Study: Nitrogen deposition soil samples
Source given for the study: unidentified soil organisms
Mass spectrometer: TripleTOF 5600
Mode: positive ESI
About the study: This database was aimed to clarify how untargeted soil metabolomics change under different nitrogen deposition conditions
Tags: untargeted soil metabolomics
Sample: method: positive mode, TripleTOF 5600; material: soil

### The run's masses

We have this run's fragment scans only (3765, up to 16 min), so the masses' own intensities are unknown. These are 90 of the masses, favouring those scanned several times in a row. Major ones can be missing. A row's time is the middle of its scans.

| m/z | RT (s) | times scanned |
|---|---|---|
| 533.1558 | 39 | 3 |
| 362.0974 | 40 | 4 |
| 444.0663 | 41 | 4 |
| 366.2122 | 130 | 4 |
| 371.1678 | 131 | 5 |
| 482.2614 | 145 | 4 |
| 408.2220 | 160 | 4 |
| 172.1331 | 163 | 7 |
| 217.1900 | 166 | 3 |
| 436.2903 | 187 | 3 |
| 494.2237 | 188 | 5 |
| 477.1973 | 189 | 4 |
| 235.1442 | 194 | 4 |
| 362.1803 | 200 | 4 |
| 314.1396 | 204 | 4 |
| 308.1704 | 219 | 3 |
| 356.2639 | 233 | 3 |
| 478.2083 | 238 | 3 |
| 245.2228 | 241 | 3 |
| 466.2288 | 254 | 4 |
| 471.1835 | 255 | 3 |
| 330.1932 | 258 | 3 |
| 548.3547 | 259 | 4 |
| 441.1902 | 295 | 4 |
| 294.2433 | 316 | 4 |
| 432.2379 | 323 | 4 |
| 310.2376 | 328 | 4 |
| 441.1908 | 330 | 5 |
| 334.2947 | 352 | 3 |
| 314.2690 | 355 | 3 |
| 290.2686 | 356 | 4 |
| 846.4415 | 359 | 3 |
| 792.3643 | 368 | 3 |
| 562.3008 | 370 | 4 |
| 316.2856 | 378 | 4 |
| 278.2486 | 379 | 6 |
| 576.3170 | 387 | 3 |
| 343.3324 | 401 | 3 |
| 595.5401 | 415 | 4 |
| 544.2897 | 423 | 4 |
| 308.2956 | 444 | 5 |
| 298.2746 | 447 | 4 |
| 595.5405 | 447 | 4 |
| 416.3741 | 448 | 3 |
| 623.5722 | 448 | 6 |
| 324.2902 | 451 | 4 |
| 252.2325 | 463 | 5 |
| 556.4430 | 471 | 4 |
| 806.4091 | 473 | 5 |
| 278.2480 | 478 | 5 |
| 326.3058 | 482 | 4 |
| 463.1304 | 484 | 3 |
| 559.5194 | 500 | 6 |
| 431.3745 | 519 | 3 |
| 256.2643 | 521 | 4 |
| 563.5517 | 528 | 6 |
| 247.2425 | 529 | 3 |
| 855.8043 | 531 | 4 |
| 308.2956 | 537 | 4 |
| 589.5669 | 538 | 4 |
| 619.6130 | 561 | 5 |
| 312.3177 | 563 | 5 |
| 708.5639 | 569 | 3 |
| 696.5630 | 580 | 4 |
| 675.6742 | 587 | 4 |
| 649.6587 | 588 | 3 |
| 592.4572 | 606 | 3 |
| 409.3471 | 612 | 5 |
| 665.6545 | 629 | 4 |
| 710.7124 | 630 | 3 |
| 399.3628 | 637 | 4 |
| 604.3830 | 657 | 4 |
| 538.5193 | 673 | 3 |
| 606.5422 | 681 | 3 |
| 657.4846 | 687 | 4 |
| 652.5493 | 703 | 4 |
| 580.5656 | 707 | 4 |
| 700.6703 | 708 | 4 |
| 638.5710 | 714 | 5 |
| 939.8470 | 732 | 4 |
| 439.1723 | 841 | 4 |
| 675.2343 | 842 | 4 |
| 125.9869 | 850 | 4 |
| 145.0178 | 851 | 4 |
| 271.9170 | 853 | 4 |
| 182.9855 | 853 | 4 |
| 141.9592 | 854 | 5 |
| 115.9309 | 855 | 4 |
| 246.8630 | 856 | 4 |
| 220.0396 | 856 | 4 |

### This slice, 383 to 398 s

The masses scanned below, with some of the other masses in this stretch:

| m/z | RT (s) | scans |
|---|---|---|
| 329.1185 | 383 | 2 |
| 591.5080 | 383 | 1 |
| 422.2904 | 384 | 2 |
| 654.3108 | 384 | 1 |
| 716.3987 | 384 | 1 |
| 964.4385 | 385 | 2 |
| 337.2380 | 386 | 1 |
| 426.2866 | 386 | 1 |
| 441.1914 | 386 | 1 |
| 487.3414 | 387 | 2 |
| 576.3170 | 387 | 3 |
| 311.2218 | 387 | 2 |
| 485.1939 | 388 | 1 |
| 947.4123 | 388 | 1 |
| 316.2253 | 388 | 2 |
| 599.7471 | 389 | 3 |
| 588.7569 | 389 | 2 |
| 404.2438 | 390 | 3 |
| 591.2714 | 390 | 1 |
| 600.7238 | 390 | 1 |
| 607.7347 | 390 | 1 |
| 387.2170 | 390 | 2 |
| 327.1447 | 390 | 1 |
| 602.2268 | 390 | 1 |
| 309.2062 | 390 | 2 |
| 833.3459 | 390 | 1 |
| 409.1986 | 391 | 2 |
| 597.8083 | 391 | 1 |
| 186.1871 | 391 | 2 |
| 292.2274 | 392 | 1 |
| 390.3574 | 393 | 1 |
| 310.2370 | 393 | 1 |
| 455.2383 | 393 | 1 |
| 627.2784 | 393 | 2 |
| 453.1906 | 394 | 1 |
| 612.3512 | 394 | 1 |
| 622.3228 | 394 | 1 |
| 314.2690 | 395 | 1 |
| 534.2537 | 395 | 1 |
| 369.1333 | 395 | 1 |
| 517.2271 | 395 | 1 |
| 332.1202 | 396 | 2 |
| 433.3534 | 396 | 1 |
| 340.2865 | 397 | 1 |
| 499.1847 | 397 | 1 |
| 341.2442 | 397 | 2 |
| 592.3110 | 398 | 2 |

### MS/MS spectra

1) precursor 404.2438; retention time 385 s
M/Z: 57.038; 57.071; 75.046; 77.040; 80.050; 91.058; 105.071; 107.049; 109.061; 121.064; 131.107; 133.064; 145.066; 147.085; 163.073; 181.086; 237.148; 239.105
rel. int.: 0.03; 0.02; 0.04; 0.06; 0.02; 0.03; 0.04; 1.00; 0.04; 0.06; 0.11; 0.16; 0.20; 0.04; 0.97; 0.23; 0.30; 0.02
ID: Composition C23H34NO5+; not identified further. Estimated probability 0.98.
Peak formulas, by exact mass:
  77.040: C6H5+
  105.071: C8H9+
  107.049: C7H7O+
  121.064: C8H9O+
  131.107: C7H15O2+
  133.064: C9H9O+
  145.066: C10H9O+
  181.086: C10H13O3+
  237.148: C14H21O3+

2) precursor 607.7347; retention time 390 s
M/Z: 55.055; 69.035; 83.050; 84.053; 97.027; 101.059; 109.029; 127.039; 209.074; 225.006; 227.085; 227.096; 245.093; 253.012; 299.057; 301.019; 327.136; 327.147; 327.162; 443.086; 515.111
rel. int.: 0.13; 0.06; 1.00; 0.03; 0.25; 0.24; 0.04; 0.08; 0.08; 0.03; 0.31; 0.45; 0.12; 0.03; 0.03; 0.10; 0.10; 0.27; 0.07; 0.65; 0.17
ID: Low-mass fragments fit 69.035 C4H5O+, 55.055 C4H7+.

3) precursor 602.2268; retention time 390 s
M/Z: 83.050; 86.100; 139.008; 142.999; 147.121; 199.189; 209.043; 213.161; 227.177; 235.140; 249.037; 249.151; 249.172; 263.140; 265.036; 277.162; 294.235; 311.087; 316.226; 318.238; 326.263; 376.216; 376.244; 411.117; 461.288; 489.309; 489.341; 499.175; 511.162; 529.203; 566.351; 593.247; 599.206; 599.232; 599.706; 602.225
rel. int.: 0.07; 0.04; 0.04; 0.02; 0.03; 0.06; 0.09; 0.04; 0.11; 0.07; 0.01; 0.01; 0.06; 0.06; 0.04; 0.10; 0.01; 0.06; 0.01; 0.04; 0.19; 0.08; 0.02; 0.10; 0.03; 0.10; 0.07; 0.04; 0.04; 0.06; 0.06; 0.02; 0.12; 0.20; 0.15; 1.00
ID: Neutral losses: C3H9NO2 to 511.162. Low-mass fragments fit 83.050 C5H7O+.

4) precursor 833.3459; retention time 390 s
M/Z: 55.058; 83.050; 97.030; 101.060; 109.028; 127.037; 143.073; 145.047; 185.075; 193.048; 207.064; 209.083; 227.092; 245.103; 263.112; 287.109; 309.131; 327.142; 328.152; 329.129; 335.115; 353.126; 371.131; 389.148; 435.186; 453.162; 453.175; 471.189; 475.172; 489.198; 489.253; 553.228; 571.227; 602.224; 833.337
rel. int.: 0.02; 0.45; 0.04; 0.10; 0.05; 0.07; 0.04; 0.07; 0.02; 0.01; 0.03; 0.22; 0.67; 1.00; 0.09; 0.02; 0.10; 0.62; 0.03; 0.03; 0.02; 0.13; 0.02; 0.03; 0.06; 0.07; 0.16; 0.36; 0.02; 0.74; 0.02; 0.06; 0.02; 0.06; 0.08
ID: Tentative composition C38H57O20+. Estimated probability 0.79.
Peak formulas, by exact mass:
  83.050: C5H7O+
  101.060: C5H9O2+
  109.028: C6H5O2+
  209.083: C11H13O4+
  227.092: C11H15O5+
  245.103: C11H17O6+
  263.112: C11H19O7+
  309.131: C23H17O+
  327.142: C16H23O7+
  353.126: C17H21O8+
  435.186: C19H31O11+
  453.175: C22H29O10+
  471.189: C22H31O11+
  489.198: C22H33O12+
  553.228: C27H37O12+
  833.337: C38H57O20+ (precursor)

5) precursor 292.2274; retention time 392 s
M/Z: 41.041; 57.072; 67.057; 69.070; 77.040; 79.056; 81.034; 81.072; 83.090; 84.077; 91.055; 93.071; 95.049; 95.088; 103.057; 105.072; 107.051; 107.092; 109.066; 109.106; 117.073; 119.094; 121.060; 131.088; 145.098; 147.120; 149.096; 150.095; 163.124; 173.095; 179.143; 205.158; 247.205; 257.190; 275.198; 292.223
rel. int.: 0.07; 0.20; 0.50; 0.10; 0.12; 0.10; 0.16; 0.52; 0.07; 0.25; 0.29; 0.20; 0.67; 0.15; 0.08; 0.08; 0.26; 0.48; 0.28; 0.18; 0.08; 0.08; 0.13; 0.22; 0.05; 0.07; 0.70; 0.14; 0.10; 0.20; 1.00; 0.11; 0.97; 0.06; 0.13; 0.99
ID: Neutral losses: CH3NO to 247.205. Ranked ion formulas (unconfirmed): C18H30NO2+ 0.65. The first would be C18H29NO2 as [M+H]+. Assuming C18H30NO2+: peaks explained: 275.198 C18H27O2+, 257.190 C18H25O+, 247.205 C17H27O+, 205.158 C14H21O+, 179.143 C12H19O+, 149.096 C10H13O+, 109.066 C7H9O+, 105.072 C8H9+, 95.049 C6H7O+, 93.071 C7H9+, 91.055 C7H7+, 81.034 C5H5O+, 79.056 C6H7+, 77.040 C6H5+, 69.070 C5H9+.

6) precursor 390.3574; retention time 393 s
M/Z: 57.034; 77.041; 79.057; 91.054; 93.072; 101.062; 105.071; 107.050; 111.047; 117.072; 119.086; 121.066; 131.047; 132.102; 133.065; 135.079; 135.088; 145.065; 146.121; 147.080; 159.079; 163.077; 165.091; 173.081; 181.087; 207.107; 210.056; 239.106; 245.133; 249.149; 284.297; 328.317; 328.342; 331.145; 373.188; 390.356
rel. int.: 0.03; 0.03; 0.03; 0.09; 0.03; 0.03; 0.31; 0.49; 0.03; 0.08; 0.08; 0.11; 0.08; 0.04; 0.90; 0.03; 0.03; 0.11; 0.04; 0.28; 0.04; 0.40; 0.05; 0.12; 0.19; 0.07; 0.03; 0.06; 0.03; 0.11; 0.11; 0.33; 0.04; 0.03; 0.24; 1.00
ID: Tentative composition C22H48NO4+.

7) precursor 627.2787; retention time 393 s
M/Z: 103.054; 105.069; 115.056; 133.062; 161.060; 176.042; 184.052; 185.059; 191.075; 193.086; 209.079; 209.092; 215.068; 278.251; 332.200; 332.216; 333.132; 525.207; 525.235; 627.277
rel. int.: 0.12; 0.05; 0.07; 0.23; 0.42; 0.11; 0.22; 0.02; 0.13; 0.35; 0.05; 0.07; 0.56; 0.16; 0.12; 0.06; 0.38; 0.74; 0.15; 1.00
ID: [M+Na]+ of C32H44O11; best candidate, uncertain: COc1cc(C(O)C(COC(=O)CC(C)C)Oc2c(OC)cc(C=CCOC(=O)CC(C)C)cc2OC)cc(OC)c1O. Estimated probability 0.51.
Ranked candidates for C32H44O11 [M+Na]+:
  COc1cc(C(O)C(COC(=O)CC(C)C)Oc2c(OC)cc(C=CCOC(=O)CC(C)C)cc2OC)cc(OC)c1O: 0.51
  not listed: 0.49
Peak formulas, by exact mass:
  103.054: C8H7+
  105.069: C8H9+
  133.062: C7H10NaO+
  161.060: C10H9O2+
  193.086: C11H13O3+
  209.079: C9H14NaO4+
  215.068: C11H12NaO3+
  525.207: C27H34NaO9+
  627.277: C32H44NaO11+ (precursor)

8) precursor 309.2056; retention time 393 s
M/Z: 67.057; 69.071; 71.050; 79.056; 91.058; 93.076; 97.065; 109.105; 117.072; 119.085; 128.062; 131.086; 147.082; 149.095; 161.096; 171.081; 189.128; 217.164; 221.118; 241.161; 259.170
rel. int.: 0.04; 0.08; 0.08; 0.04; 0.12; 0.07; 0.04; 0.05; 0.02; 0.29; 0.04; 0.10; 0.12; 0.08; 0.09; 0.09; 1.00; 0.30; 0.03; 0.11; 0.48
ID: C18H29O4+; most likely C18H28O4 as [M+H]+. No structure assigned. A better scan would help confirm this. Estimated probability 0.78.
Peak formulas, by exact mass:
  69.071: C5H9+
  71.050: C4H7O+
  79.056: C6H7+
  97.065: C6H9O+
  119.085: C9H11+
  131.086: C10H11+
  147.082: C10H11O+
  161.096: C11H13O+
  189.128: C13H17O+
  241.161: C17H21O+
  259.170: C17H23O2+

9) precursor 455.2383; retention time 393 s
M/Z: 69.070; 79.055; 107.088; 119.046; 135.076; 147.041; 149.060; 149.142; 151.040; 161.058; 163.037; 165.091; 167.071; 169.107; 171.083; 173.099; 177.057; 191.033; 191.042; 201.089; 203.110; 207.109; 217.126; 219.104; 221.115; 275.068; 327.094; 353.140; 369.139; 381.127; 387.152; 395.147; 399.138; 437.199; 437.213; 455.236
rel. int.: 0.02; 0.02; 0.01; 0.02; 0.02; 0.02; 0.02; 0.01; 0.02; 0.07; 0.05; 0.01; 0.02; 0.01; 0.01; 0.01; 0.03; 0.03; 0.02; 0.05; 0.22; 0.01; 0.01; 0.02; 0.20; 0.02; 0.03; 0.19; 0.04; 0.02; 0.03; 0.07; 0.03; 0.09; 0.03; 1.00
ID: Low-mass fragments fit 79.055 C6H7+, 69.070 C5H9+.

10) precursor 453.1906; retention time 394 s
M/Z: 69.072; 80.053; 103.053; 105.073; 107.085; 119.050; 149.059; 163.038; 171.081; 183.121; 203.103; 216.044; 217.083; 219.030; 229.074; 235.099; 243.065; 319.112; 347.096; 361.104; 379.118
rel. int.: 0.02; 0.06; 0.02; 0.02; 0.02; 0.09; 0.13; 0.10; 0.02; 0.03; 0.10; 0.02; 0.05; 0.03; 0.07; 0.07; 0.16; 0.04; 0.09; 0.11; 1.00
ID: C26H29O7+; most likely C26H28O7 as [M+H]+. No structure assigned. Estimated probability 0.71.
Peak formulas, by exact mass:
  119.050: C8H7O+
  149.059: C9H9O2+
  163.038: C9H7O3+
  235.099: C13H15O4+
  243.065: C14H11O4+
  319.112: C24H15O+
  379.118: C22H19O6+

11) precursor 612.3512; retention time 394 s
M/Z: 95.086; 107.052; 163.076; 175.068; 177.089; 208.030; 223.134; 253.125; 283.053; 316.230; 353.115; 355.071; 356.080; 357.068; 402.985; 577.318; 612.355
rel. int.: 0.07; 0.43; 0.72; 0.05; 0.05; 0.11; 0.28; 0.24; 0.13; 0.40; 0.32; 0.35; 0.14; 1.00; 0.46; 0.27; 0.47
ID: Neutral losses: H2O + NH3 to 577.318. Low-mass fragments fit 95.086 C7H11+.

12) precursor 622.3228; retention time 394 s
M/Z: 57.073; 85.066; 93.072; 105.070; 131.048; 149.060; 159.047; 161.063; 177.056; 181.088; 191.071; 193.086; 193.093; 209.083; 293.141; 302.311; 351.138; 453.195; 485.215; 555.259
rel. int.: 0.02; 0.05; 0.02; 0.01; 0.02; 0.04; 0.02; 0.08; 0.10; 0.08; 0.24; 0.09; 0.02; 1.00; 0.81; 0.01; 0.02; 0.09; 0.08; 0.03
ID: Comes out with scan 7, and together they fit one molecule, C32H44O11, as [M+Na]+ there and [M+NH4]+ here. So this ion is probably C32H48NO11+.
Peak formulas, by exact mass:
  85.066: C5H9O+
  149.060: C9H9O2+
  177.056: C10H9O3+
  181.088: C10H13O3+
  191.071: C11H11O3+
  193.086: C11H13O3+
  209.083: C11H13O4+

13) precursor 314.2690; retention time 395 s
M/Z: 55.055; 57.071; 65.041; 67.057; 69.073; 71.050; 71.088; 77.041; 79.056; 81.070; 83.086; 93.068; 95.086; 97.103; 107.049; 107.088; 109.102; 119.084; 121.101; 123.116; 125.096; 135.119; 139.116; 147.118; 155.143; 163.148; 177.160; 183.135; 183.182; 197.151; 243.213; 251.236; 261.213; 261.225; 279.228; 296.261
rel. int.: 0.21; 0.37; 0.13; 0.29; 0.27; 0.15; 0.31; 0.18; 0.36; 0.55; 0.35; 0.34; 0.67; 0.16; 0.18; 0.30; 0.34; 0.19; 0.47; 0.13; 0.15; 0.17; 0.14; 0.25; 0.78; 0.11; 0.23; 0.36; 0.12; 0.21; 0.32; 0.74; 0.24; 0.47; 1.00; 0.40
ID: Composition C18H36NO3+; not identified further. Estimated probability 1.00.
Peak formulas, by exact mass:
  55.055: C4H7+
  57.071: C4H9+
  71.050: C4H7O+
  79.056: C6H7+
  81.070: C6H9+
  83.086: C6H11+
  95.086: C7H11+
  107.049: C7H7O+
  109.102: C8H13+
  121.101: C9H13+
  123.116: C9H15+
  125.096: C8H13O+
  147.118: C11H15+
  155.143: C10H19O+
  163.148: C12H19+
  243.213: C18H27+
  251.236: C17H31O+
  296.261: C18H34NO2+

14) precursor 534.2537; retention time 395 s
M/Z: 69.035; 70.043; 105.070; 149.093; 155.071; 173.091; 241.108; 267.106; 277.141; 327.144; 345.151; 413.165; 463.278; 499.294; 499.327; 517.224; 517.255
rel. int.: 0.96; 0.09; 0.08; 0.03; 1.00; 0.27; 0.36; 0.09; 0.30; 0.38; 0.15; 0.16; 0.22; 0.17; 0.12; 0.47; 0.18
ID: C24H40NO12+; most likely C24H36O12 as [M+NH4]+. No structure assigned. Estimated probability 0.86.
Ranked candidates for C24H36O12 [M+NH4]+:
  CC1CC(=O)OC(C)CC(=O)OC(C)CC(=O)OC(C)CC(=O)OC(C)CC(=O)OC(C)CC(=O)O1: 0.53
  not listed: 0.47
Peak formulas, by exact mass:
  69.035: C4H5O+
  105.070: C8H9+
  155.071: C8H11O3+
  241.108: C12H17O5+
  267.106: C10H19O8+
  327.144: C16H23O7+
  413.165: C16H29O12+
  517.224: C24H37O12+

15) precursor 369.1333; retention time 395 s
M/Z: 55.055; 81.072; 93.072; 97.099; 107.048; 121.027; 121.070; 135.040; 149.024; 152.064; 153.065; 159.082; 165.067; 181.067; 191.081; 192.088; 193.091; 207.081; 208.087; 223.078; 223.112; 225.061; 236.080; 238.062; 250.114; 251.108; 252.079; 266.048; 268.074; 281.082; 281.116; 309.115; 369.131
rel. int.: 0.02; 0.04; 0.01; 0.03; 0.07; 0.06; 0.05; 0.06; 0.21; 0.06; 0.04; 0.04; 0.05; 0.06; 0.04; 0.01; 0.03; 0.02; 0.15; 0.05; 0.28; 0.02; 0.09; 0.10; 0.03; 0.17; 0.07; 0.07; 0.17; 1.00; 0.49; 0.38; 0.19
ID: C21H21O6+; most likely C21H20O6 as [M+H]+. No structure assigned. Estimated probability 0.96. Likely class: 2-arylbenzofuran flavonoids.
Ranked candidates for C21H20O6 [M+H]+:
  Egonol Acetate, COc1cc(CCCOC(C)=O)cc2cc(-c3ccc4c(c3)OCO4)oc12: 0.44
  not listed: 0.56
Peak formulas, by exact mass:
  107.048: C7H7O+
  121.027: C7H5O2+
  149.024: C8H5O3+
  159.082: C11H11O+
  181.067: C13H9O+
  223.078: C15H11O2+
  223.112: C16H15O+
  251.108: C17H15O2+
  281.082: C17H13O4+
  281.116: C18H17O3+
  309.115: C19H17O4+
  369.131: C21H21O6+ (precursor)

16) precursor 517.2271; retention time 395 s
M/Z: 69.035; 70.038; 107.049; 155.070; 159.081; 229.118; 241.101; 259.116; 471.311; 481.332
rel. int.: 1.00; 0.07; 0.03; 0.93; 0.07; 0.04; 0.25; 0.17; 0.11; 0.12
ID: Appears at about the same time as scan 14, and together they fit one molecule, C24H36O12, as [M+NH4]+ there and [M+H]+ here. That would make the ion C24H37O12+.
Ranked candidates:
  CC1CC(=O)OC(C)CC(=O)OC(C)CC(=O)OC(C)CC(=O)OC(C)CC(=O)OC(C)CC(=O)O1 as [M+H]+: 0.49
  CC(O)CC(=O)OC(C)CC(=O)OC(C)CC(=O)OC(C)CC(=O)OC(C)CC(=O)OC(C)CC(=O)O as [M+H-H2O]+: 0.13
  CCC1OC(=O)C(CC)OC(=O)C(CC)OC(=O)C(CC)OC(=O)C(CC)OC(=O)C(CC)OC1=O as [M+H]+: 0.03
  not listed: 0.35
Peak formulas, by exact mass:
  155.070: C8H11O3+
  159.081: C11H11O+
  241.101: C19H13+
  259.116: C12H19O6+

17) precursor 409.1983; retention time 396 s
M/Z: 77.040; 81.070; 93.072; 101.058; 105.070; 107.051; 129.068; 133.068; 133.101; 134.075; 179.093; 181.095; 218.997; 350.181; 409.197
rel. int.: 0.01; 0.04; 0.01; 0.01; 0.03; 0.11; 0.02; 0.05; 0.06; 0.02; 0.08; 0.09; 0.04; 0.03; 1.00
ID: Composition C23H30NaO5+; not identified further. Another ion of the same compound would help confirm this.

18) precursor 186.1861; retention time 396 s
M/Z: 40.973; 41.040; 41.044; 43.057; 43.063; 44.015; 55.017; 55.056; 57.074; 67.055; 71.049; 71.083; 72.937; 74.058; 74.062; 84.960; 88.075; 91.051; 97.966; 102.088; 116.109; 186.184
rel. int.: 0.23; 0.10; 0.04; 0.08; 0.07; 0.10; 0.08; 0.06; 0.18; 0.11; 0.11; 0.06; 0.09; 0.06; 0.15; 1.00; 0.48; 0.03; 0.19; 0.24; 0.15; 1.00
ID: Composition C11H24NO+; not identified further.

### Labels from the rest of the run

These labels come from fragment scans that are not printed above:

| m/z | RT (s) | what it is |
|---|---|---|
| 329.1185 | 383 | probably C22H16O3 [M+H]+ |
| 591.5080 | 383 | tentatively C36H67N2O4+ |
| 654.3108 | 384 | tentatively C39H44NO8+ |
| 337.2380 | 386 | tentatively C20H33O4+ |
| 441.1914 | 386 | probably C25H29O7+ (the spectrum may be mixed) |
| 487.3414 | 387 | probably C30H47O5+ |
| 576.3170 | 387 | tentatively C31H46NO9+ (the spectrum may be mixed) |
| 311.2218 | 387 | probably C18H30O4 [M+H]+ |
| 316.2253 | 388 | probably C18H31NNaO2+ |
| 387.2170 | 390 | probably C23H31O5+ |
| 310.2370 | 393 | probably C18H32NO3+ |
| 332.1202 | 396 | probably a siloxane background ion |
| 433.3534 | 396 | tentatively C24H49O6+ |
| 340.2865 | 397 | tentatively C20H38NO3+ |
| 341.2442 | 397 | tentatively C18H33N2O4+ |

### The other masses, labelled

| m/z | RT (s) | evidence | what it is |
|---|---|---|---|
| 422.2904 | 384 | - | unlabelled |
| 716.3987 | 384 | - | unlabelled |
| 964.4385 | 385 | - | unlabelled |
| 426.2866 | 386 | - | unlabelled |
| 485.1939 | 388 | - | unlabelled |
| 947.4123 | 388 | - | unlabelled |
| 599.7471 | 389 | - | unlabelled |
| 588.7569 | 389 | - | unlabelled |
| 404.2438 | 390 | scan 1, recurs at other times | C23H34NO5+ (perhaps background, or a peak's tail) |
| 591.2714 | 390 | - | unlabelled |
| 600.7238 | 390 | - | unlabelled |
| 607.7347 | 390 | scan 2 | unlabelled |
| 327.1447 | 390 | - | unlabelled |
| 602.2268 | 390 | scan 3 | unlabelled |
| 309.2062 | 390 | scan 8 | probably C18H28O4 [M+H]+ |
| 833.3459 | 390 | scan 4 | tentatively C38H57O20+ |
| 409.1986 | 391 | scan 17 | probably C23H30NaO5+ |
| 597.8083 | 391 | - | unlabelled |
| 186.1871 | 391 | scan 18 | probably C11H24NO+ |
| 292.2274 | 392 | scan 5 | unlabelled |
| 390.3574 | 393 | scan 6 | tentatively C22H48NO4+ |
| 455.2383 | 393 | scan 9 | unlabelled |
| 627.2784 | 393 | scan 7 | tentatively COc1cc(C(O)C(COC(=O)CC(C)C)Oc2c(OC)cc(C=CCOC(=O)CC(C)C)cc2OC)cc(OC)c1O, C32H44O11 [M+Na]+ |
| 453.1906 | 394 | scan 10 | probably C26H28O7 [M+H]+ |
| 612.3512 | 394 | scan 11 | unlabelled |
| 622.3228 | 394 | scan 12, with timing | probably [M+NH4]+ of the molecule that gives 627.2784 (C32H44O11) |
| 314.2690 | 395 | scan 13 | C18H36NO3+ |
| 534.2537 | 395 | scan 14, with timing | probably [M+NH4]+ of the molecule that gives 517.2271 (C24H36O12) |
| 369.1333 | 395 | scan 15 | probably C21H20O6 [M+H]+ |
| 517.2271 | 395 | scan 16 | probably C24H36O12 [M+H]+ |
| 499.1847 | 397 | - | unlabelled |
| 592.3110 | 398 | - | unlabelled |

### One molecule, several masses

- At 393 s, 2 masses probably come from one molecule, tentatively COc1cc(C(O)C(COC(=O)CC(C)C)Oc2c(OC)cc(C=CCOC(=O)CC(C)C)cc2OC)cc(OC)c1O (C32H44O11): 627.2784 [M+Na]+ and 622.3228 [M+NH4]+.
- At 395 s, 2 masses probably come from one molecule, C24H36O12: 517.2271 [M+H]+ and 534.2537 [M+NH4]+.